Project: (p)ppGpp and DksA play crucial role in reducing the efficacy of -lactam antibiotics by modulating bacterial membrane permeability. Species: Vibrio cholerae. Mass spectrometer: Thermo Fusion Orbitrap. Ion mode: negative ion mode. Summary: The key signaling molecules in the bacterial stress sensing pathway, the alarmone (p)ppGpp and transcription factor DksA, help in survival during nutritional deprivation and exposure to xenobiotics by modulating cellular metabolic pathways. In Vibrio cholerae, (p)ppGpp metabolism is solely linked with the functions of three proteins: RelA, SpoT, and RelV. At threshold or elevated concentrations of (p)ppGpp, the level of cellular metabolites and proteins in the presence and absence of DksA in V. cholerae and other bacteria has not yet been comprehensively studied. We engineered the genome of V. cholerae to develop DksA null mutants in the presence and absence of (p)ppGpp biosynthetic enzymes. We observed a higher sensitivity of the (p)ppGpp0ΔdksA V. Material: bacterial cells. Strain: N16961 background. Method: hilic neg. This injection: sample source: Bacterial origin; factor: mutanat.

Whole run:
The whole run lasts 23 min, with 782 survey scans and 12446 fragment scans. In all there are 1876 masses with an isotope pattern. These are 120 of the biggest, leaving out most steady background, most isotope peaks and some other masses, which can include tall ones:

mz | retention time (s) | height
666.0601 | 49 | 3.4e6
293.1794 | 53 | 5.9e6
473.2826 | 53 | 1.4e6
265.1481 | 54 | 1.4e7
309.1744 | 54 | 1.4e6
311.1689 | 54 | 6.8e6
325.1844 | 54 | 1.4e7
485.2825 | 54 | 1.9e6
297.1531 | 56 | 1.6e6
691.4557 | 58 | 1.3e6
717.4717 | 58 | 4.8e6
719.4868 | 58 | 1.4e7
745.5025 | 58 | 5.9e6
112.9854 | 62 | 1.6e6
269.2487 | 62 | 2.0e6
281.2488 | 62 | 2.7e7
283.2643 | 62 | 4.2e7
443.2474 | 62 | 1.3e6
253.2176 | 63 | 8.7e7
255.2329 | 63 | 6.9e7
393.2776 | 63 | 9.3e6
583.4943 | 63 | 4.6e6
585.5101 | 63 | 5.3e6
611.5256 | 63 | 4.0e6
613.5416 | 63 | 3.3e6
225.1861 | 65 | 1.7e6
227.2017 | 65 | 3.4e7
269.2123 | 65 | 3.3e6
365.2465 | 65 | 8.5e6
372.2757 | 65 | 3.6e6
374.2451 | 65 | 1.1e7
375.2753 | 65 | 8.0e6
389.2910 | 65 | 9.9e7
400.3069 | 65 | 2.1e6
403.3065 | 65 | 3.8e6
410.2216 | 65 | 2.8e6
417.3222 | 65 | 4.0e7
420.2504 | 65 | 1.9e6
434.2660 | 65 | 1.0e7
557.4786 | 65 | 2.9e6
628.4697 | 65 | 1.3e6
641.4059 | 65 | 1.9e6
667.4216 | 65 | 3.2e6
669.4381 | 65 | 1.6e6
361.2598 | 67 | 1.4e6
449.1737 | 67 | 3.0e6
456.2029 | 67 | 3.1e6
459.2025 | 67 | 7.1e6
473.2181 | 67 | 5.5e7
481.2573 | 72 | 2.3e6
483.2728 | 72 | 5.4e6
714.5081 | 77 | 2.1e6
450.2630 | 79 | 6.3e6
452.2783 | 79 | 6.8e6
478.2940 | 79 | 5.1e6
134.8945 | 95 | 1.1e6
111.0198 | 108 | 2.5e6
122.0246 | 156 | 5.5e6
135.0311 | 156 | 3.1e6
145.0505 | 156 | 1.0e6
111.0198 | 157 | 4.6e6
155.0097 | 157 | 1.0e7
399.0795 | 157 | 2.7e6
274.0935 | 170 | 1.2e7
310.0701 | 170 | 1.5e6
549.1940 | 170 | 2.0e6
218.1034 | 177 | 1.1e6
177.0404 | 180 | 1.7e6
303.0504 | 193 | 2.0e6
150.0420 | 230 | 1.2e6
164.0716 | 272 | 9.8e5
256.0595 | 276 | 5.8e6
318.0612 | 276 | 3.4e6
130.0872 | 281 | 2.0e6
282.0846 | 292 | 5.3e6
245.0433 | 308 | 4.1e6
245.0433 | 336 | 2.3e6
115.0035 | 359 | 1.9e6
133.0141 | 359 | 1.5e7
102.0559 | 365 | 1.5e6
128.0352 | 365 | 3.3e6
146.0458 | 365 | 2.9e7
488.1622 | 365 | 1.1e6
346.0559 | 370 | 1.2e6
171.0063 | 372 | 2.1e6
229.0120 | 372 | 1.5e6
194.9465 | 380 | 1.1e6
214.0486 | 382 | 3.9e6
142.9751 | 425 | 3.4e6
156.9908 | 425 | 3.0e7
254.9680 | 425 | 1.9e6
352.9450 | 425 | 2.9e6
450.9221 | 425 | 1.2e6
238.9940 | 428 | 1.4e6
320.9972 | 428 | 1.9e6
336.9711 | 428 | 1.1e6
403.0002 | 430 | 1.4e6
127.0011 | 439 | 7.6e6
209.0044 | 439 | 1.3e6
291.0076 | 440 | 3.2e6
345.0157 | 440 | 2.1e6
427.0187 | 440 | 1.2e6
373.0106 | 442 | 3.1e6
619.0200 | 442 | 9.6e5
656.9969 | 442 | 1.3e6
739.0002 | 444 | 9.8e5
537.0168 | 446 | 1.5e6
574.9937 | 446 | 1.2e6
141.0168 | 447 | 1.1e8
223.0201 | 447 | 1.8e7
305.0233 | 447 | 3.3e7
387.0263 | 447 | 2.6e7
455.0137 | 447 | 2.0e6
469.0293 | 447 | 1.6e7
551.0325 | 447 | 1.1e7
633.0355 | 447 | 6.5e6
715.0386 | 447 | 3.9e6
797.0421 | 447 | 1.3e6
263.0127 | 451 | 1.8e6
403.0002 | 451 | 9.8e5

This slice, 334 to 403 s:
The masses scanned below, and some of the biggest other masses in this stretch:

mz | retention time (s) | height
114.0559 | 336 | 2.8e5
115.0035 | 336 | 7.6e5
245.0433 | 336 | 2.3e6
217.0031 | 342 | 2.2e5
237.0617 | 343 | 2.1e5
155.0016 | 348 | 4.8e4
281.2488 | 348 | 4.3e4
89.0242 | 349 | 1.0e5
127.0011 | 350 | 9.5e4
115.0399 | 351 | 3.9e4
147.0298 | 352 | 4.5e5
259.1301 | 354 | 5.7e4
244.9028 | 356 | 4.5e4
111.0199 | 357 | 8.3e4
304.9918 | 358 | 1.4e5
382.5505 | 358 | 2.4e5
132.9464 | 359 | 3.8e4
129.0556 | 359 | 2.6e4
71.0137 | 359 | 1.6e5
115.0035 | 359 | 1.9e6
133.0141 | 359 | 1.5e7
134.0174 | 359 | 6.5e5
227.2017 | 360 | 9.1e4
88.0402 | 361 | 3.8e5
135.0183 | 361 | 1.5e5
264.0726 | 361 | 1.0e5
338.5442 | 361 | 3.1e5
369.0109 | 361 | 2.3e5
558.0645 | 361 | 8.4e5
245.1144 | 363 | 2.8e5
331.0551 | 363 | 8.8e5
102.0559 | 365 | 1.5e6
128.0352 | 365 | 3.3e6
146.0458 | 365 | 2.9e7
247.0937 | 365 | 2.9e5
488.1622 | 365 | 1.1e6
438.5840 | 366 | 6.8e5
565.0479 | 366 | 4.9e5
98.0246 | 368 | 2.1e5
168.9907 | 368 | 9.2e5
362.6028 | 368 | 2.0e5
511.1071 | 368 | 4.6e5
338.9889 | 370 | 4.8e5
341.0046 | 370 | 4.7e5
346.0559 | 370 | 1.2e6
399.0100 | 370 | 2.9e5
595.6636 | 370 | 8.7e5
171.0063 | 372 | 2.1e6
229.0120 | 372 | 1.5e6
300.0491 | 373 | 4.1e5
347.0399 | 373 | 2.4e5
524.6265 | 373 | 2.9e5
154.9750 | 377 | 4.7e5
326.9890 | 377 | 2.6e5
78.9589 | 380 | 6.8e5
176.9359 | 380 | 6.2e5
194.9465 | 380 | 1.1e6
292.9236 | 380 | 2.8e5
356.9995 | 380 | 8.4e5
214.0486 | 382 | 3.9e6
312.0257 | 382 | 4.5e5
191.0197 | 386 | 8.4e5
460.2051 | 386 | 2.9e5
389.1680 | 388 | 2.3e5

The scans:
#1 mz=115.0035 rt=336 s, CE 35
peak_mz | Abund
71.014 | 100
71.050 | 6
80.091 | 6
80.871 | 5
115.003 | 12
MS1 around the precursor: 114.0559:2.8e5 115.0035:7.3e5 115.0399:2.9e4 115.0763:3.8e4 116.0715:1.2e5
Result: Ion C4H3O4-, likely [M-H]- of C4H4O4; structure open.
Possible structures for C4H4O4 [M-H]- (probability):
0.26 Fumaric acid, O=C(O)C=CC(=O)O
0.05 3-hydroxy-4-oxobut-2-enoic acid, O=CC(O)=CC(=O)O
0.69 not listed
Assigned peaks:
115.003 precursor
71.014 C3H3O2- (loss of CO2)

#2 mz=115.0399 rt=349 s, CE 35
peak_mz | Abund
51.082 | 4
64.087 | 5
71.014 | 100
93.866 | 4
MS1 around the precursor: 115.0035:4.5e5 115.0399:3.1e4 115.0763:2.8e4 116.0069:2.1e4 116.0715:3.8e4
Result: Ion C5H7O3-, likely [M-H]- of C5H8O3; structure open.
Possible structures for C5H8O3 [M-H]- (probability):
0.26 2-Oxopentanoic acid, CCCC(=O)C(=O)O
0.06 Hydroxyethyl acrylate, C=CC(=O)OCCO
0.05 4-hydroxy-3-methylbut-2-enoic acid, CC(=CC(=O)O)CO
0.63 not listed
Assigned peaks:
71.014 C3H3O2- (loss of C2H4O)

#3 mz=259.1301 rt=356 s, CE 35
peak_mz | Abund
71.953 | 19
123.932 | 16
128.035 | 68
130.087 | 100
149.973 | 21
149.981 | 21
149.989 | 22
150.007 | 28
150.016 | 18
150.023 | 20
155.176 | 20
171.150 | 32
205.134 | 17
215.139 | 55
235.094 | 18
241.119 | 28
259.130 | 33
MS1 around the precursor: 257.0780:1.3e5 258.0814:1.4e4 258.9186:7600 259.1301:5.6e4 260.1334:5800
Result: Ion C11H19N2O5-, likely [M-H]- of C11H20N2O5; structure open.
Assigned peaks:
259.130 precursor
241.119 C11H17N2O4- (loss of H2O)
215.139 C10H19N2O3- (loss of CO2)
171.150 C9H19N2O- (loss of C2O4)
130.087 C6H12NO2-
128.035 C5H6NO3-

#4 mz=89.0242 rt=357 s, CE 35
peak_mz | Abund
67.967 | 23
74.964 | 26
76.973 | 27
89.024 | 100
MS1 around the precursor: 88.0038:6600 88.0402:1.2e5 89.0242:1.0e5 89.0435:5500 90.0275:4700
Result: Ion formula probably C3H5O3-. A better scan would help confirm this.

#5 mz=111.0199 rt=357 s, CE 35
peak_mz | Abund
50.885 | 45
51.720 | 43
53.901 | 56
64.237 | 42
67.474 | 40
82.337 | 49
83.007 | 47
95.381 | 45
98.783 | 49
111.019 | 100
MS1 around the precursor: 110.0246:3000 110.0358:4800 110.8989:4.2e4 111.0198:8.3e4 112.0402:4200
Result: Reads as inorganic or metal-containing ion. A better scan would help confirm this.

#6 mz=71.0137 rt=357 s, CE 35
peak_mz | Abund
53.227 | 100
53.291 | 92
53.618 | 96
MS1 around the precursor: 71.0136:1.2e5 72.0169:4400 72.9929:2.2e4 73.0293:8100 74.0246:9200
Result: Composition C3H3O2-; not identified further. Possibly formed in the source. Much of the strong signal is not assigned to this ion.

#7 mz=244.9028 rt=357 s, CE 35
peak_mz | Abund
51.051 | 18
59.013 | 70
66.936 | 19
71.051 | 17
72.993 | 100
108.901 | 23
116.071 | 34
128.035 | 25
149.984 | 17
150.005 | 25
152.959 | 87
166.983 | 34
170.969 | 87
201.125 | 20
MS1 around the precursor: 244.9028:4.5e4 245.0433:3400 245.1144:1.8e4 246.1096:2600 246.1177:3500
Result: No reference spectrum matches. No formula scored well.

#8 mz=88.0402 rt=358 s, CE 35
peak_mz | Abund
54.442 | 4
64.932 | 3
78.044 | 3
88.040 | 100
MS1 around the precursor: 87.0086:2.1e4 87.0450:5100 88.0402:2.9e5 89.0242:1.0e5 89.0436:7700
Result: Ion formula probably C3H6NO2-. Possibly formed in the source.

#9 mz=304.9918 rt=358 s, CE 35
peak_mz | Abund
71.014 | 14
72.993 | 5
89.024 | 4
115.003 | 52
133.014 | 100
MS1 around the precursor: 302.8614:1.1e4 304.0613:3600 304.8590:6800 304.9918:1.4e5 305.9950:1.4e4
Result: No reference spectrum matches. Formula candidates: C6H10O12P-, score 0.84. If right, neutral C6H11O12P, [M-H]-. Assuming C6H10O12P-: assigned ions: 133.014 C4H5O5-, 115.003 C4H3O4-, 72.993 C2HO3-, 71.014 C3H3O2-.

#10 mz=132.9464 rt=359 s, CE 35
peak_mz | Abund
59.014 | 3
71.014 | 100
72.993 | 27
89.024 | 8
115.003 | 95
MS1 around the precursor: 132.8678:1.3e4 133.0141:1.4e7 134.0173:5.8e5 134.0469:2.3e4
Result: Ion formula probably CH3Cl2O3-. Another ion of the same compound would help confirm this. Much of the strong signal is not assigned to this ion. The spectrum may be mixed.

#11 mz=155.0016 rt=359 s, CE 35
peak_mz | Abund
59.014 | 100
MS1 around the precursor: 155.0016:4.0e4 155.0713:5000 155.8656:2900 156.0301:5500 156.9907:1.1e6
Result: Ion formula probably C3H7O5S-. This spectrum alone may not be enough to confirm it.
Possible structures for C3H8O5S [M-H]- (probability):
0.45 LLQ, O=S(=O)(O)CC(O)CO
0.03 2,2-dihydroxypropane-1-sulfonic acid, CC(O)(O)CS(=O)(=O)O
0.52 not listed
Assigned peaks:
59.014 C2H3O2- (loss of CH4O3S)

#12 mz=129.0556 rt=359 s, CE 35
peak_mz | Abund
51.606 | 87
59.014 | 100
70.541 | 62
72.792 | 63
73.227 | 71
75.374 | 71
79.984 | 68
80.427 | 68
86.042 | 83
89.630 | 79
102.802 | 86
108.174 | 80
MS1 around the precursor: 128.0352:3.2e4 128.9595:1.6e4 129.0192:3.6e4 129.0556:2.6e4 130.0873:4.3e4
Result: Composition C6H9O3-; not identified further. Much of the strong signal is not assigned to this ion. The spectrum may be mixed.

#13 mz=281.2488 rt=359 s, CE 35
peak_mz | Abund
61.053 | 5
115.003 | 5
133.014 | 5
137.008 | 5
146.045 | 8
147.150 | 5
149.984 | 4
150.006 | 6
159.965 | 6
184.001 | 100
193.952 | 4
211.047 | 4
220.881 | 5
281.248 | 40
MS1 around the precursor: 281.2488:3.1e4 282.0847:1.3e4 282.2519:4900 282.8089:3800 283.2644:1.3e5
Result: Ion formula probably C18H33O2-. A better scan would help confirm this. Much of the strong signal is not assigned to this ion.

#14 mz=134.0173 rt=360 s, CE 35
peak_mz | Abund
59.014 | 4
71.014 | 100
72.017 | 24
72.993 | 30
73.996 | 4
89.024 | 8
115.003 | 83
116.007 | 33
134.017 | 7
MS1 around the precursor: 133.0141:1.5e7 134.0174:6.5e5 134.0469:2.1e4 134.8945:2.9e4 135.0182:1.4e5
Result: Likely Malic acid, O=C(O)CC(O)C(=O)O (C4H6O5, [M-H]-). The selected precursor is its M+1 isotope peak.

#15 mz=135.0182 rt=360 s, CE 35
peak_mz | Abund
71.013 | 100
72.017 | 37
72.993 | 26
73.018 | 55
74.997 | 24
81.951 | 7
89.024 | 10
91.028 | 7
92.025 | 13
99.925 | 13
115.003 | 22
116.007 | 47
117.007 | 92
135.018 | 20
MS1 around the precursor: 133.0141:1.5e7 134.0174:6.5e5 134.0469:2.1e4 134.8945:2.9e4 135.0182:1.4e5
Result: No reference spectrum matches. No formula scored well. Losses from the precursor: H2O to 117.007, C2H4O2 to 74.997.

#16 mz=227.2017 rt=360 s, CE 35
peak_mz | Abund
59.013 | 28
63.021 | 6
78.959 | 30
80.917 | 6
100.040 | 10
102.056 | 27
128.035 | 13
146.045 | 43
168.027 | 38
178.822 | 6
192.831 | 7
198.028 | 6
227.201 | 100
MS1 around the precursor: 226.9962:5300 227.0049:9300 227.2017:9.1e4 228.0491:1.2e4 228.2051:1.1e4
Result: Ion C14H27O2-, likely [M-H]- of C14H28O2; structure open. Much of the strong signal is not assigned to this ion.

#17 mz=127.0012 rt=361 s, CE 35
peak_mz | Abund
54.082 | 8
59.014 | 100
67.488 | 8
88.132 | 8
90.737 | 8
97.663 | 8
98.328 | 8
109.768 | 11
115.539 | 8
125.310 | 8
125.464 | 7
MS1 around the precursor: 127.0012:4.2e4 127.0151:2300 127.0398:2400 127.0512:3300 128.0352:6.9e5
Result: Ion formula probably C3H4NaO4-. Another ion of the same compound would help confirm this.
Assigned peaks:
59.014 C2H3O2- (loss of CHNaO2)

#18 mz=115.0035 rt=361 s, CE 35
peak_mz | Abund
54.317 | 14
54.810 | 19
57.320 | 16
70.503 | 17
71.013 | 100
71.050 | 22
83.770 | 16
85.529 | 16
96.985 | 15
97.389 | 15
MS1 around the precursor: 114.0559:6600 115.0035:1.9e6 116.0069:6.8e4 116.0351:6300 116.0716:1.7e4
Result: Ion C4H3O4-, likely [M-H]- of C4H4O4; structure open. Much of the strong signal is not assigned to this ion.

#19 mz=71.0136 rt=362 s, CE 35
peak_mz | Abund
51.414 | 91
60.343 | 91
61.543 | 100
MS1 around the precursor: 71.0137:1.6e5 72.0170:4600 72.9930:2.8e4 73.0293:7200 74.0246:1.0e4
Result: Appears at about the same time as scan 18, whose fragments include this mass, so it may be a piece formed before the scan. Without that clue: Composition C3H3O2-; not identified further. Possibly formed in the source. Much of the strong signal is not assigned to this ion.

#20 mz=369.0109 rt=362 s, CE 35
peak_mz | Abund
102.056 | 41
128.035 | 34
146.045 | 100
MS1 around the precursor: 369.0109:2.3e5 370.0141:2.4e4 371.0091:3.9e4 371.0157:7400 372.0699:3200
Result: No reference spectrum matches. No formula scored well.

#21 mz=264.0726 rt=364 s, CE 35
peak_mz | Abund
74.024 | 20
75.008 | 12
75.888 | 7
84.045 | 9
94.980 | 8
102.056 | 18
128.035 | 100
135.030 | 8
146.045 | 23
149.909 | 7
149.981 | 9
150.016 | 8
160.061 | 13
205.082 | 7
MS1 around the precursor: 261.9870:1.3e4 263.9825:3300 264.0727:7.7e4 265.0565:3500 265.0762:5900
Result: Composition C9H14NO8-; not identified further. Class: Carboxylic acids and derivatives.
Assigned peaks:
160.061 C6H10NO4-
146.045 C5H8NO4-
135.030 C4H7O5-
128.035 C5H6NO3-
102.056 C4H8NO2-
84.045 C4H6NO-
75.008 C2H3O3-
74.024 C2H4NO2-

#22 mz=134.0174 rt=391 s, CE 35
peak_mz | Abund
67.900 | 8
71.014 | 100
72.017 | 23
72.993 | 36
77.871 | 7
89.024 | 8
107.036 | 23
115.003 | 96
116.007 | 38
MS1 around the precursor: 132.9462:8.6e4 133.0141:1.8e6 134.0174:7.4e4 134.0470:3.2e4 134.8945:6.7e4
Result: Ion C4H5O5-, likely [M-H]- of C4H6O5; structure open. The selected precursor is its M+1 isotope peak.

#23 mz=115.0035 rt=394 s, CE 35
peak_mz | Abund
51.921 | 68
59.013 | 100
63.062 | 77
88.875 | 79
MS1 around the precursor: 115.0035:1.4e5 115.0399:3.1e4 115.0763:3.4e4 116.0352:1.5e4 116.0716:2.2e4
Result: Composition C4H3O4-; not identified further. Much of the strong signal is not assigned to this ion.

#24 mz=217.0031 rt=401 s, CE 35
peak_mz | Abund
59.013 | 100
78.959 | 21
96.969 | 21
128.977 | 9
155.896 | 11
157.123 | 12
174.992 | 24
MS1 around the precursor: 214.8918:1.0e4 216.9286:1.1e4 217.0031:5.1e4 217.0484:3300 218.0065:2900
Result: Reads as inorganic or metal-containing ion. A better scan would help confirm this.

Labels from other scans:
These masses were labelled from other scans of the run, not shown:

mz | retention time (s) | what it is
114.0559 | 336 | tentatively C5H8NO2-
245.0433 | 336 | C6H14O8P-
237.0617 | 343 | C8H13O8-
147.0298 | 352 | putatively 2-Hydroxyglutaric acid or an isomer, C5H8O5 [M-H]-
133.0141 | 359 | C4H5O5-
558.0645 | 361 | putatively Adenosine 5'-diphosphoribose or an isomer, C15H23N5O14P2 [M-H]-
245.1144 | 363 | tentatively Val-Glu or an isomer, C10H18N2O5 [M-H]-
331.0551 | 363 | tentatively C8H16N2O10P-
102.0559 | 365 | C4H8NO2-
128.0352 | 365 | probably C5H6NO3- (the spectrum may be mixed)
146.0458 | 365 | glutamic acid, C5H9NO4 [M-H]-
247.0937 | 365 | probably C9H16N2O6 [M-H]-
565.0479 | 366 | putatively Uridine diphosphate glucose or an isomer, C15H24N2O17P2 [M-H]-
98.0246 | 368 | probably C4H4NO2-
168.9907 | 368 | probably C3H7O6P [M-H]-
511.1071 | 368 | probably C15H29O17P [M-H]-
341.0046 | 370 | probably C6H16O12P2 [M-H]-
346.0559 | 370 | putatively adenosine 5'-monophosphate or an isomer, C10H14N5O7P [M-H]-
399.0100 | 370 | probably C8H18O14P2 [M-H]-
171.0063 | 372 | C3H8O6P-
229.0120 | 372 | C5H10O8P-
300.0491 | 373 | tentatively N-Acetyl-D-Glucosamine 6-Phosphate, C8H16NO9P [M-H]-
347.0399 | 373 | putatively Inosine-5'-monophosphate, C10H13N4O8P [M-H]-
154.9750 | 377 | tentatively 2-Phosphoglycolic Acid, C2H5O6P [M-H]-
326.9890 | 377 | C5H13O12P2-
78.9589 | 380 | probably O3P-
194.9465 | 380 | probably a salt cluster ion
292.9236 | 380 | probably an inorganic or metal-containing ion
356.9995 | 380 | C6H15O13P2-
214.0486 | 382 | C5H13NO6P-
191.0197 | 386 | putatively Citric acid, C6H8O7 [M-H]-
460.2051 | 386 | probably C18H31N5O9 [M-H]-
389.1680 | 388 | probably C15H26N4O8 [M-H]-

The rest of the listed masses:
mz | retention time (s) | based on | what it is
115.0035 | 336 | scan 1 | probably C4H4O4 [M-H]-
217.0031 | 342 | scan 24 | probably an inorganic or metal-containing ion
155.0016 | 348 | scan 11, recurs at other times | tentatively C3H7O5S- (perhaps background, or a peak's tail)
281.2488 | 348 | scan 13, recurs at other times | tentatively C18H33O2- (the spectrum may be mixed) (perhaps background, or a peak's tail)
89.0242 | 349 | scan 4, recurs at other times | tentatively C3H5O3- (perhaps background, or a peak's tail)
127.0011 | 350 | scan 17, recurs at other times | tentatively C3H4NaO4- (perhaps background, or a peak's tail)
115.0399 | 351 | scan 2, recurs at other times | probably C5H8O3 [M-H]- (perhaps background, or a peak's tail)
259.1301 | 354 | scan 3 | probably C11H20N2O5 [M-H]-
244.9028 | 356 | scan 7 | unlabelled
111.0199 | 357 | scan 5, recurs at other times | probably an inorganic or metal-containing ion (perhaps background, or a peak's tail)
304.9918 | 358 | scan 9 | unlabelled
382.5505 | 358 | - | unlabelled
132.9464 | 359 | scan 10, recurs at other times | tentatively CH3Cl2O3- (the spectrum may be mixed) (perhaps background, or a peak's tail)
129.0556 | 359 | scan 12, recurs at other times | probably C6H9O3- (the spectrum may be mixed) (perhaps background, or a peak's tail)
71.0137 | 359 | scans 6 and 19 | probably C3H3O2- (the spectrum may be mixed)
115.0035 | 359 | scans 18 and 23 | probably C4H4O4 [M-H]- (the spectrum may be mixed)
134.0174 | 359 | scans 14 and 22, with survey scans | probably an isotope peak of 133.0141
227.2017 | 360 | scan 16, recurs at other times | probably C14H28O2 [M-H]- (the spectrum may be mixed) (perhaps background, or a peak's tail)
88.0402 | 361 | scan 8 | tentatively C3H6NO2-
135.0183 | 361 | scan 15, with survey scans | probably an isotope peak of 133.0141
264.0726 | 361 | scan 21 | C9H14NO8-
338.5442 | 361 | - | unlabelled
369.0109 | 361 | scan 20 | unlabelled
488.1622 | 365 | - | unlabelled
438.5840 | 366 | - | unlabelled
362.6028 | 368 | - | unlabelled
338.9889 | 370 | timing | probably [2M-H]- of the molecule that gives 168.9907 (C3H7O6P)
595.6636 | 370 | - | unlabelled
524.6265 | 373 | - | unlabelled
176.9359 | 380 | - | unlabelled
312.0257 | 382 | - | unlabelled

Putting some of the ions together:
- At 368 s, 2 masses probably come from one molecule, C3H7O6P: 168.9907 [M-H]- and 338.9889 [2M-H]-.